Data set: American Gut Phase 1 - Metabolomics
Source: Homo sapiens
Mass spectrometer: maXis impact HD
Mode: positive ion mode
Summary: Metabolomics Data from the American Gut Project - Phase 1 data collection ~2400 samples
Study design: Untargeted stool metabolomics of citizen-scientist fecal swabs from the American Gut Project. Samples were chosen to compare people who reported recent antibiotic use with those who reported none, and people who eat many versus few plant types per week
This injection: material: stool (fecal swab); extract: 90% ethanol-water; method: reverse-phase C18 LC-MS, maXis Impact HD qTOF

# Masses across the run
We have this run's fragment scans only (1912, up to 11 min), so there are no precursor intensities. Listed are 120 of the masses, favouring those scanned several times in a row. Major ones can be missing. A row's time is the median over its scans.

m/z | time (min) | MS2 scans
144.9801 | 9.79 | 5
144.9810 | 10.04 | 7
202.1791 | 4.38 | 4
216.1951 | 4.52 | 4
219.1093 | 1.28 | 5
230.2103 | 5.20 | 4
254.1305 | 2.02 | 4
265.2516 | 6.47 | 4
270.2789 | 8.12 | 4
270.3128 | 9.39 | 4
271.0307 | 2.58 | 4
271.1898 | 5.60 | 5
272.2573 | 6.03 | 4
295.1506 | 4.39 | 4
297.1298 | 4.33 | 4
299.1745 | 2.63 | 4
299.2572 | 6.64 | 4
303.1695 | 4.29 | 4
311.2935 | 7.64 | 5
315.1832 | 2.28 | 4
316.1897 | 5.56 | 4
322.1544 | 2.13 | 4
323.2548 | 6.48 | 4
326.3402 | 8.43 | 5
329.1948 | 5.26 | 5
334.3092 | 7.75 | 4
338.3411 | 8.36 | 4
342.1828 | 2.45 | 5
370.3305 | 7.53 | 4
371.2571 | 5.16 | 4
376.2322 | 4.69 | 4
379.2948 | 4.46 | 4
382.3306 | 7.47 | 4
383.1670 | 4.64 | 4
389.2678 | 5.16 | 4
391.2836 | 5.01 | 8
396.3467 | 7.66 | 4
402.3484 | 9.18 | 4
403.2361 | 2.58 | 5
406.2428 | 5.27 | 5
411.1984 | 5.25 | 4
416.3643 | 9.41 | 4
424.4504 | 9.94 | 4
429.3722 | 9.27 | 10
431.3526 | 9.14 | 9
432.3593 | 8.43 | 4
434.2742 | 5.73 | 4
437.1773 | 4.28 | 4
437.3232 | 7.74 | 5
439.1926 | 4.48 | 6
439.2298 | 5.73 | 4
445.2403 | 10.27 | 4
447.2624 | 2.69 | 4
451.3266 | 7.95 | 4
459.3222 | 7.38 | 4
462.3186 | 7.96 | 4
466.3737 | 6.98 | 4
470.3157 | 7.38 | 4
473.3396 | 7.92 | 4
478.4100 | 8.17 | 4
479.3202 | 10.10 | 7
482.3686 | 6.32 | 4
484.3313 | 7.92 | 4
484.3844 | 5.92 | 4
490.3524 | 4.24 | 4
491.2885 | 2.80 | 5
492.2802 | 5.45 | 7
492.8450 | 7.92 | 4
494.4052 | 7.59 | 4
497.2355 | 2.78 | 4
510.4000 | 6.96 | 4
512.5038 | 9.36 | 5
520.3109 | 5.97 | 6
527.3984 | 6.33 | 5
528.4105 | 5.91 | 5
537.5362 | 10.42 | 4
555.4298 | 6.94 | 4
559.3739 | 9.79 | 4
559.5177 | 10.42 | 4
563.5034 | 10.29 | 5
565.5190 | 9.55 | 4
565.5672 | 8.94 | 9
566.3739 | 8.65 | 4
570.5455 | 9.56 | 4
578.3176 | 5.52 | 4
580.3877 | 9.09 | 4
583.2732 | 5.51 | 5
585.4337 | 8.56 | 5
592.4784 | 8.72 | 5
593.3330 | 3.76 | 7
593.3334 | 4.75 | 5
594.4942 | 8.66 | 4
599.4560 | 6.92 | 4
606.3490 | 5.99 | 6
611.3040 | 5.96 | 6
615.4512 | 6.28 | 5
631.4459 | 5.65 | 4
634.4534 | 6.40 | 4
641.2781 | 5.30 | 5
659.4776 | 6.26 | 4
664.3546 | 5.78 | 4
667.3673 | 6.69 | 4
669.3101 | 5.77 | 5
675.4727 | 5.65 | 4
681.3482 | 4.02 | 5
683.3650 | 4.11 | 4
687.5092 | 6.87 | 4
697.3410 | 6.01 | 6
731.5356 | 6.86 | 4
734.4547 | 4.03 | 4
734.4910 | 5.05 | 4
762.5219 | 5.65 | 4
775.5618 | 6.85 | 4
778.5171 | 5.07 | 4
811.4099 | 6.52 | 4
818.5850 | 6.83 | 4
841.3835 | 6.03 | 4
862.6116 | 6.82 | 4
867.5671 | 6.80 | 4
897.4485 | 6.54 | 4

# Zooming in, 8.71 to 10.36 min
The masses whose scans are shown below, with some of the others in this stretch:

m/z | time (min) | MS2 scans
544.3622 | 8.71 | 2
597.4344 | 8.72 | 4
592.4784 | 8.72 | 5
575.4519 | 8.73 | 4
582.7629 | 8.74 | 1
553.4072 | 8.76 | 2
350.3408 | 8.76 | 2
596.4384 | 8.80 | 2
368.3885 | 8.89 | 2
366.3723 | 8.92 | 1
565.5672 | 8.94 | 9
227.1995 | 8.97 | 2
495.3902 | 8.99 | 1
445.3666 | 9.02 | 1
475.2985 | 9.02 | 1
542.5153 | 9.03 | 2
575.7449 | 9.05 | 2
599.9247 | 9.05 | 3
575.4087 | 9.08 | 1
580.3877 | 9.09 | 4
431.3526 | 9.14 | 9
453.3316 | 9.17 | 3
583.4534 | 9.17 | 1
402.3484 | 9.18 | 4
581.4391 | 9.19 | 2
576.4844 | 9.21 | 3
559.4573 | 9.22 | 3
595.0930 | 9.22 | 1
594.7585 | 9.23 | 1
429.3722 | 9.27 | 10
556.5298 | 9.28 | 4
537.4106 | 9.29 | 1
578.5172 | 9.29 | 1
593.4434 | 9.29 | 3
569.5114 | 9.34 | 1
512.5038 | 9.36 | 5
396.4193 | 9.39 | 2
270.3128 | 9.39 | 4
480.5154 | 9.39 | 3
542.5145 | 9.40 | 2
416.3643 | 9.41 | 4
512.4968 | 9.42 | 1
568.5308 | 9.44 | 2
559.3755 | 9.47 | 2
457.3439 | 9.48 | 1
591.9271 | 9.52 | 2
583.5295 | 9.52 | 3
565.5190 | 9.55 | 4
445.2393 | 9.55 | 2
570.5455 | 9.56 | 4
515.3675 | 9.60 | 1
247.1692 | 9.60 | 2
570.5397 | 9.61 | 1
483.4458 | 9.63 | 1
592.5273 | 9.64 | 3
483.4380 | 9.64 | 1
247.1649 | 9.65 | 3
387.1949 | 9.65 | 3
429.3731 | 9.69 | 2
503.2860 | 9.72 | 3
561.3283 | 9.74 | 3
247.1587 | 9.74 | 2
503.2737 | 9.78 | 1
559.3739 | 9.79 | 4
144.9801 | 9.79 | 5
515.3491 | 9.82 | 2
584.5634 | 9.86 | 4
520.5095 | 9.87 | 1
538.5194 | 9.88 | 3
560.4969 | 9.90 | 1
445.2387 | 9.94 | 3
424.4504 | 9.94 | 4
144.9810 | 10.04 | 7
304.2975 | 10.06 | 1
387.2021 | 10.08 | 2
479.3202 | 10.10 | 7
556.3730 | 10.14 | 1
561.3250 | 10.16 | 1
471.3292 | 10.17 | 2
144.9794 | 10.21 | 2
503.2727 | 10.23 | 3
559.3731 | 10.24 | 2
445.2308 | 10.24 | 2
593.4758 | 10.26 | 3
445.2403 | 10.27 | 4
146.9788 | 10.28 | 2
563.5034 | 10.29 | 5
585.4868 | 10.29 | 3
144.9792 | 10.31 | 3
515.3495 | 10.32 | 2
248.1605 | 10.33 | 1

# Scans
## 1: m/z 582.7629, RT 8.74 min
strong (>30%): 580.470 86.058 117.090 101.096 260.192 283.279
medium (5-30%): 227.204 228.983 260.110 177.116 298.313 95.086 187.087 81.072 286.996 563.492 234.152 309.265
Small ions: 101.096 C6H13O+, 86.058 C4H8NO+.

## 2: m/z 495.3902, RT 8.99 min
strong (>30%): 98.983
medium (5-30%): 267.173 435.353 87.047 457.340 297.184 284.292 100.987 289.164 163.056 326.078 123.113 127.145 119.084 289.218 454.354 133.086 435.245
Small ions: 119.084 C9H11+.

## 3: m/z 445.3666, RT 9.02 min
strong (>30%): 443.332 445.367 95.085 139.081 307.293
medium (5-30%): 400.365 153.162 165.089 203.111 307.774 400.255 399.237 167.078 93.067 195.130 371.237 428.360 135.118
Composition C29H49O3+; not identified further. A better scan would help confirm this.

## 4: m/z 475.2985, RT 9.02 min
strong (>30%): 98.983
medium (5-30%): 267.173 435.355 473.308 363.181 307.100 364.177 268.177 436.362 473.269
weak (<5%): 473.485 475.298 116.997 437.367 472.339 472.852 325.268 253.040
Ion formula probably C28H44O4P+. A better scan would help confirm this.
Peak assignments: 98.983 H4O4P+; 267.173 C19H23O+; 475.298 C28H44O4P+ precursor

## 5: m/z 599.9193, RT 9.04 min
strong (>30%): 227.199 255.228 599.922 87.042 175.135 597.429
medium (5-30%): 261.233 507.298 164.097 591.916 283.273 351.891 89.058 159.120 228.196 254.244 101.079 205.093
Small ions: 89.058 C4H9O2+, 87.042 C4H7O2+.

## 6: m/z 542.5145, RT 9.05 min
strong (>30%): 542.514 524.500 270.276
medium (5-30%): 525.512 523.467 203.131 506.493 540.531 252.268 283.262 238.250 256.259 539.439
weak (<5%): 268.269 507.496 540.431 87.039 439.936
Likely formula C33H67NO4 ([M+H]+, ion C33H68NO4+). Likely class: Sphingolipids.
Peak assignments: 238.250 C16H32N+; 252.268 C17H34N+; 270.276 C17H36NO+; 283.262 C18H35O2+; 524.500 C33H66NO3+ (H2O lost); 542.514 C33H68NO4+ precursor

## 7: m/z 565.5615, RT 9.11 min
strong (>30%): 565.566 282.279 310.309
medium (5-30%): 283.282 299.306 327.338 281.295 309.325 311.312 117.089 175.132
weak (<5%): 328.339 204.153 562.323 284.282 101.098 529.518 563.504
Composition C36H73N2O2+; not identified further. A better scan would help confirm this.

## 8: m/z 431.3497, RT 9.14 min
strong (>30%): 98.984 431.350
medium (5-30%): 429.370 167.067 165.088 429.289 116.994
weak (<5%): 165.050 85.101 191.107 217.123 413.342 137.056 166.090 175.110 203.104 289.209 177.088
Ion formula probably C28H47O3+. A better scan would help confirm this. Much of the strong signal is not assigned to this ion.

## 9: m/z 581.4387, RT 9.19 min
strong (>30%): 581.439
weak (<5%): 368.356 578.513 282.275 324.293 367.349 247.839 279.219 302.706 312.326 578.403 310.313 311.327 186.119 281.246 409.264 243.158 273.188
Ion formula probably C32H62NaO7+. This ion alone may not settle the call.

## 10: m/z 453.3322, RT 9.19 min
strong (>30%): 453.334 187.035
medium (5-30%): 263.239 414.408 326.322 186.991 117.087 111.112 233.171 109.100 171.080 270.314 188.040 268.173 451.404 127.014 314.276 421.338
Ion formula probably C30H45O3+. A better scan would help confirm this.

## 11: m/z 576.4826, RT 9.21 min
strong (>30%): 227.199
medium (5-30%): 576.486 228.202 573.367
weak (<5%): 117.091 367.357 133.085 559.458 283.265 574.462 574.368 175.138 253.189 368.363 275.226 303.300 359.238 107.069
Composition C32H66NO7+; not identified further. This ion alone may not settle the call.
Peak assignments: 117.091 C6H13O2+; 227.199 C14H27O2+; 367.357 C24H47O2+

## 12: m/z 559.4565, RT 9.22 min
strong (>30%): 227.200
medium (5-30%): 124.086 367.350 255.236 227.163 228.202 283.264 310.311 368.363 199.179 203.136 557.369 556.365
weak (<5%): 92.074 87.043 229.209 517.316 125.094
Ion formula probably C32H63O7+.
Peak assignments: 87.043 C4H7O2+; 227.163 C13H23O3+; 227.200 C14H27O2+
Candidates for C32H62O7 [M+H]+, with the chance of each: CCCCCCCCCCCC(=O)OCCOCCOCCOCCOC(=O)CCCCCCCCCCC 0.14; something else 0.86

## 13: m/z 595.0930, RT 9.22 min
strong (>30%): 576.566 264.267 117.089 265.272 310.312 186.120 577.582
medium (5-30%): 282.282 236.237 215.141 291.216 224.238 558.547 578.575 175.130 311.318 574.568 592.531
Not annotated.

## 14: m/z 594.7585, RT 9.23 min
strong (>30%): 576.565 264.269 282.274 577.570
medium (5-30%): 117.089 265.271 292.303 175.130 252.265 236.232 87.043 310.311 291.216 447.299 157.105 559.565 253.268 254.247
Small ions: 87.043 C4H7O2+.

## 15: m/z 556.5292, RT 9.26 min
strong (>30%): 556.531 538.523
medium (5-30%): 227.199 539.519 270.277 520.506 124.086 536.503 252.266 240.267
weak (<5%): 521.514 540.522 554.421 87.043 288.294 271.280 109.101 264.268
Precursor loses 2 H2O to 520.506. Small ions: 124.086 C6H10N3+, 109.101 C8H13+, 87.043 C4H7O2+.

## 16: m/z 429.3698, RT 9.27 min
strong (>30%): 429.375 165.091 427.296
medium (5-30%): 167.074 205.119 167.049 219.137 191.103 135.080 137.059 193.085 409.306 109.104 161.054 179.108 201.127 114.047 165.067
Small ions: 135.080 C9H11O+.

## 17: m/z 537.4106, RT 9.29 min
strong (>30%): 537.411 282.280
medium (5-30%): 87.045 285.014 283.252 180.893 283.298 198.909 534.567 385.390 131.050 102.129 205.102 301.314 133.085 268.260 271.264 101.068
Ion formula probably C30H58NaO6+. This ion alone may not settle the call.

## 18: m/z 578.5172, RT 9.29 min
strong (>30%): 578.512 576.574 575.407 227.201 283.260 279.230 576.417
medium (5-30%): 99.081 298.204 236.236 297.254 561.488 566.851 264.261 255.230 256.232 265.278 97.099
Precursor loses NH3 to 561.488. Small ions: 99.081 C6H11O+.

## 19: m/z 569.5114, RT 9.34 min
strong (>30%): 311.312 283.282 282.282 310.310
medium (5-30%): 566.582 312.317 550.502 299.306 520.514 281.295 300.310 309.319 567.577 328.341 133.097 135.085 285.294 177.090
Composition C35H69O5+; not identified further. A better scan would help confirm this. Much of the strong signal is not assigned to this ion.

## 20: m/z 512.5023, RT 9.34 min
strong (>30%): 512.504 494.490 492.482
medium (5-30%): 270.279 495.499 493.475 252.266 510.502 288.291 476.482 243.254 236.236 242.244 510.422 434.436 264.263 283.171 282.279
Likely formula C32H65NO3 ([M+H]+, ion C32H66NO3+). A better scan would help confirm this.
Peak assignments: 236.236 C16H30N+; 252.266 C17H34N+; 270.279 C17H36NO+; 476.482 C32H62NO+ (2 H2O lost); 494.490 C32H64NO2+ (H2O lost); 512.504 C32H66NO3+ precursor

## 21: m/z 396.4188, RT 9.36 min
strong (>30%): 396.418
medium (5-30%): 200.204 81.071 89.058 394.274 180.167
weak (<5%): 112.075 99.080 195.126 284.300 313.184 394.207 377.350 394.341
Ion formula probably C26H54NO+. A better scan would help confirm this.

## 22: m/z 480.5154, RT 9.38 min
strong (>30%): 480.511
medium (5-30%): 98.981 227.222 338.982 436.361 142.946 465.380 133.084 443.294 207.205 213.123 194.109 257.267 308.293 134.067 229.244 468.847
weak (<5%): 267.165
Ion formula probably C32H66NO+. A better scan would help confirm this.

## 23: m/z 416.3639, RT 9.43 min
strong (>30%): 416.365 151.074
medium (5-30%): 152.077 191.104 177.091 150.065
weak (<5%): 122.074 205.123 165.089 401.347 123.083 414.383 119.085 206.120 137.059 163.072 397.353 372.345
Formula candidates: C24H51NO2P+, score 0.08.

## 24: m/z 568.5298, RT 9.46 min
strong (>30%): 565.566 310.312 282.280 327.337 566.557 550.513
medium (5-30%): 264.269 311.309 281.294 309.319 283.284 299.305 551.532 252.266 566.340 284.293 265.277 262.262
Composition C35H70NO4+; not identified further. A better scan would help confirm this.

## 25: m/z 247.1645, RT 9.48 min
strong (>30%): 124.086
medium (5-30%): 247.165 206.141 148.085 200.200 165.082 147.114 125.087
Ion formula probably C12H19N6+. A better scan would help confirm this.
Peak assignments: 124.086 C6H10N3+ (C6H9N3 lost); 148.085 C8H10N3+ (C4H9N3 lost); 247.165 C12H19N6+ precursor

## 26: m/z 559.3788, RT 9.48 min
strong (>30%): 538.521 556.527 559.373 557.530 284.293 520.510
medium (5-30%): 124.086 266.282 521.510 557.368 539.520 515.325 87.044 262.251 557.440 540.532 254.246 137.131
Small ions: 137.131 C10H17+, 87.044 C4H7O2+.

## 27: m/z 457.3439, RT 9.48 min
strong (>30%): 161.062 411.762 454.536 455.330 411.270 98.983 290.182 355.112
Ion formula probably C28H45N2O3+. A better scan would help confirm this.

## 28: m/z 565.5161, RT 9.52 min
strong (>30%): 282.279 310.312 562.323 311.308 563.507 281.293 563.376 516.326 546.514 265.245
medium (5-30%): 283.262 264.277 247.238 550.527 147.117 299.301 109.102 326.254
Ion formula probably C36H69O4+. Much of the strong signal is not assigned to this ion.

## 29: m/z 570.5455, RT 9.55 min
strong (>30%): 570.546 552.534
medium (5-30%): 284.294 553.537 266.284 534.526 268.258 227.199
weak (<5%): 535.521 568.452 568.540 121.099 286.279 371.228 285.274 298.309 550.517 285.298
Lipid Cer 35:0;O3 (C35H71NO4, [M+H]+); chains and positions are not fixed.
Peak assignments: 121.099 C9H13+; 227.199 C14H27O2+; 266.284 C18H36N+; 284.294 C18H38NO+; 298.309 C19H40NO+; 552.534 C35H70NO3+ (H2O lost); 570.546 C35H72NO4+ precursor

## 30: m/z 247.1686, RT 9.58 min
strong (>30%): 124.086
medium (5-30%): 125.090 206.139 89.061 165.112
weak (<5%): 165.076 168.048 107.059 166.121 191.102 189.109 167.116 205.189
Ion formula probably C16H23O2+. A better scan would help confirm this. Much of the strong signal is not assigned to this ion.

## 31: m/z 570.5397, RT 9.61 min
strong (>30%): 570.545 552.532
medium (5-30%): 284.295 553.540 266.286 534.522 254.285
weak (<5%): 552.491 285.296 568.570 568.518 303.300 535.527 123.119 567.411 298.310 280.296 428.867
A weak lead: Cer 35:0;O3, C35H71NO4, [M+H]+. A better scan would help confirm this.
Peak assignments: 280.296 C19H38N+; 298.310 C19H40NO+; 303.300 C22H39+; 534.522 C35H68NO2+ (2 H2O lost); 552.532 C35H70NO3+ (H2O lost); 570.545 C35H72NO4+ precursor

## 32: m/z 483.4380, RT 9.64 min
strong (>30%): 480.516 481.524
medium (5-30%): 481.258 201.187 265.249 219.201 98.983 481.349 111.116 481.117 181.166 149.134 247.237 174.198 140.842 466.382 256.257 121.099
Ion formula probably C30H59O4+. Much of the strong signal is not assigned to this ion.

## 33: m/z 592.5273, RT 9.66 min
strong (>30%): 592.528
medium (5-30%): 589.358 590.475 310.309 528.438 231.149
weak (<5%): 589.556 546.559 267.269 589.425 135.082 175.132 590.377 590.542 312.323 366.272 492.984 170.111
Comes out with scan 29, and the two masses fit one molecule, C35H71NO4, as [M+H]+ there and [M+Na]+ here. Without that clue: Ion formula probably C37H70NO4+. A better scan would help confirm this.

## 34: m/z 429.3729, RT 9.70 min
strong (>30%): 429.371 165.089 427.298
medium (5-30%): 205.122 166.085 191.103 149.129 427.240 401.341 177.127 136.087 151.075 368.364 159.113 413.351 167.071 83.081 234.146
Composition C29H49O2+; not identified further. A better scan would help confirm this.
Peak assignments: 136.087 C9H12O+•; 151.075 C9H11O2+; 165.089 C10H13O2+; 177.127 C12H17O+; 205.122 C13H17O2+; 401.341 C27H45O2+ (C2H4 lost); 429.371 C29H49O2+ precursor

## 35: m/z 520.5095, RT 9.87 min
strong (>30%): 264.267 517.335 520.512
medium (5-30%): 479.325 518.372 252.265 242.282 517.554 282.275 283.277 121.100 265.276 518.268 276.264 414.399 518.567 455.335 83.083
Ion formula probably C34H66NO2+. Likely class: Sphingolipids.
Peak assignments: 121.100 C9H13+; 242.282 C16H36N+; 252.265 C17H34N+; 264.267 C18H34N+

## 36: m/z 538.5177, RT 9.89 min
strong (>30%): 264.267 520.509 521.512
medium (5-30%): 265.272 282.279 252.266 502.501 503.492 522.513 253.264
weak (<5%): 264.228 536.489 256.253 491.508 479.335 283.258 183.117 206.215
Level 3: Cer 18:1;O2/16:0 | C34H67NO3 | [M+H]+. Double-bond positions are not determined.
Peak assignments: 252.266 C17H34N+; 264.267 C18H34N+; 282.279 C18H36NO+

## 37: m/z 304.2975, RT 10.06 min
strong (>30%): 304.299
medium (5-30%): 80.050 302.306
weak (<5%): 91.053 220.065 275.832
Composition C21H38N+; not identified further. Likely class: Pyridines and derivatives.
Peak assignments: 80.050 C5H6N+; 91.053 C7H7+; 304.299 C21H38N+ precursor

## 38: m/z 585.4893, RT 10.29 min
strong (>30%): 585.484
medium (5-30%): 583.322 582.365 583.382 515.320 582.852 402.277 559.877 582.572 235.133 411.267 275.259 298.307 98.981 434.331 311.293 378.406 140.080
Ion formula probably C38H65O4+. A better scan would help confirm this.

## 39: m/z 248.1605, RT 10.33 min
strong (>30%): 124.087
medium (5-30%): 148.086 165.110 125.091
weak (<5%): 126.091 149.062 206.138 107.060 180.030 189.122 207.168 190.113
Formula candidates: C10H22N3O4+, score 0.12.

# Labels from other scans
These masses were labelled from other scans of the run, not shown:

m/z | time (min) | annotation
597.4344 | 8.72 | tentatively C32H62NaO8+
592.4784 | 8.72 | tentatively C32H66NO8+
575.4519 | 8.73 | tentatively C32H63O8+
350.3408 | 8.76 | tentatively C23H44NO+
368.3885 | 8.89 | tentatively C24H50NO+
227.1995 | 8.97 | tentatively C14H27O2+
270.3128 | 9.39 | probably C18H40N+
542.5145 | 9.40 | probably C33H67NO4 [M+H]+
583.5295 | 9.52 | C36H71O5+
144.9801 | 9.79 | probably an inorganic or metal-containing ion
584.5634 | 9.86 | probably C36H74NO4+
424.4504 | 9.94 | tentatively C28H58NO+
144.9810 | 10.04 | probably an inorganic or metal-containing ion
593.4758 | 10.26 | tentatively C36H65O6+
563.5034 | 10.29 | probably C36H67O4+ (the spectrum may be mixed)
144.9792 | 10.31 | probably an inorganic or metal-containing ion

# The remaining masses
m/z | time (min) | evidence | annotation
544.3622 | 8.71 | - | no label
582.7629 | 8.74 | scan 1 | no label
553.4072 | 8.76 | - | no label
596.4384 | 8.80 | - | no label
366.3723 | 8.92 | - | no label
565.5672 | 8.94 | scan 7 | probably C36H73N2O2+
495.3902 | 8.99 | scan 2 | no label
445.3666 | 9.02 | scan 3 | probably C29H49O3+
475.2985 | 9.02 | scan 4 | tentatively C28H44O4P+
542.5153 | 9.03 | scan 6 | probably C33H67NO4 [M+H]+
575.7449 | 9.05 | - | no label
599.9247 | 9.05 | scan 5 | no label
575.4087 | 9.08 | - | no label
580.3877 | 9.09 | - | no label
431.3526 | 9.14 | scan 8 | tentatively C28H47O3+ (the spectrum may be mixed)
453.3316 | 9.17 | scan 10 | tentatively C30H45O3+
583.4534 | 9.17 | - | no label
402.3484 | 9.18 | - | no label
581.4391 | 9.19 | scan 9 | tentatively C32H62NaO7+
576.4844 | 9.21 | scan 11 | probably C32H66NO7+
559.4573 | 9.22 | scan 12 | tentatively C32H63O7+
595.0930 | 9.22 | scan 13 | no label
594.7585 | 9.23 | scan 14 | no label
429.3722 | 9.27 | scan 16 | no label
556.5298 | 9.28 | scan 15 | no label
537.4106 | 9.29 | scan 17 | tentatively C30H58NaO6+
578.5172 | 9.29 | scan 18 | no label
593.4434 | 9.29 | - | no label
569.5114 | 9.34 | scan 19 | probably C35H69O5+ (the spectrum may be mixed)
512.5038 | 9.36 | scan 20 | probably C32H65NO3 [M+H]+
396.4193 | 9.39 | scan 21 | tentatively C26H54NO+
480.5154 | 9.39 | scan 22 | tentatively C32H66NO+
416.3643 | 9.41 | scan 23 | no label
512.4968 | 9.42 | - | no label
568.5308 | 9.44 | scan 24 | probably C35H70NO4+
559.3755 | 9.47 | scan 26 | no label
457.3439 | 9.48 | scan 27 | tentatively C28H45N2O3+
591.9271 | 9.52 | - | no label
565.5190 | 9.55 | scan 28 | tentatively C36H69O4+ (the spectrum may be mixed)
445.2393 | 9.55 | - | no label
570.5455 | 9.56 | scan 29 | Cer 35:0;O3, C35H71NO4 [M+H]+
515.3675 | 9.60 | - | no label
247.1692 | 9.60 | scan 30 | tentatively C16H23O2+ (the spectrum may be mixed)
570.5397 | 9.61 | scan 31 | tentatively Cer 35:0;O3, C35H71NO4 [M+H]+
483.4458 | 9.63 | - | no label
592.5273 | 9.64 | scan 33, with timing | tentatively C37H70NO4+, though it may just be [M+Na]+ of the molecule that gives 570.5455 (Cer 35:0;O3)
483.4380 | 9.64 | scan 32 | tentatively C30H59O4+ (the spectrum may be mixed)
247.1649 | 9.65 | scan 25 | tentatively C12H19N6+
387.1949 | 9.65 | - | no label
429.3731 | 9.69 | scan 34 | probably C29H49O2+
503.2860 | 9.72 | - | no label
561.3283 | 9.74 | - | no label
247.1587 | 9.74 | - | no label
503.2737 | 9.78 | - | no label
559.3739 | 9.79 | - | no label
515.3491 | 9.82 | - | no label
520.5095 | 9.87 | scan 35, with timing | probably [M+H-H2O]+ of the molecule that gives 538.5194 (Cer 18:1;O2/16:0)
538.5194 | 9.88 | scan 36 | Cer 18:1;O2/16:0, C34H67NO3 [M+H]+
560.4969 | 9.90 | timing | probably [M+Na]+ of the molecule that gives 538.5194 (Cer 18:1;O2/16:0)
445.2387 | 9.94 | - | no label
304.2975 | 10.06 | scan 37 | C21H38N+
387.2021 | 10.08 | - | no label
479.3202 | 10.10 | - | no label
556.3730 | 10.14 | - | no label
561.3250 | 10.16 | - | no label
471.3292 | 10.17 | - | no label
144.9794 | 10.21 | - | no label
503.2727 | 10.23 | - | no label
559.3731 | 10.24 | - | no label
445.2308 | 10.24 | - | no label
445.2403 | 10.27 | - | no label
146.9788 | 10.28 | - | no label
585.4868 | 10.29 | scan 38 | tentatively C38H65O4+
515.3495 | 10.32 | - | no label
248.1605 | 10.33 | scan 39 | no label

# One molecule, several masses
- At 9.88 min, 3 masses probably come from one molecule, Cer 18:1;O2/16:0 (C34H67NO3): 538.5194 [M+H]+, 560.4969 [M+Na]+ and 520.5095 [M+H-H2O]+.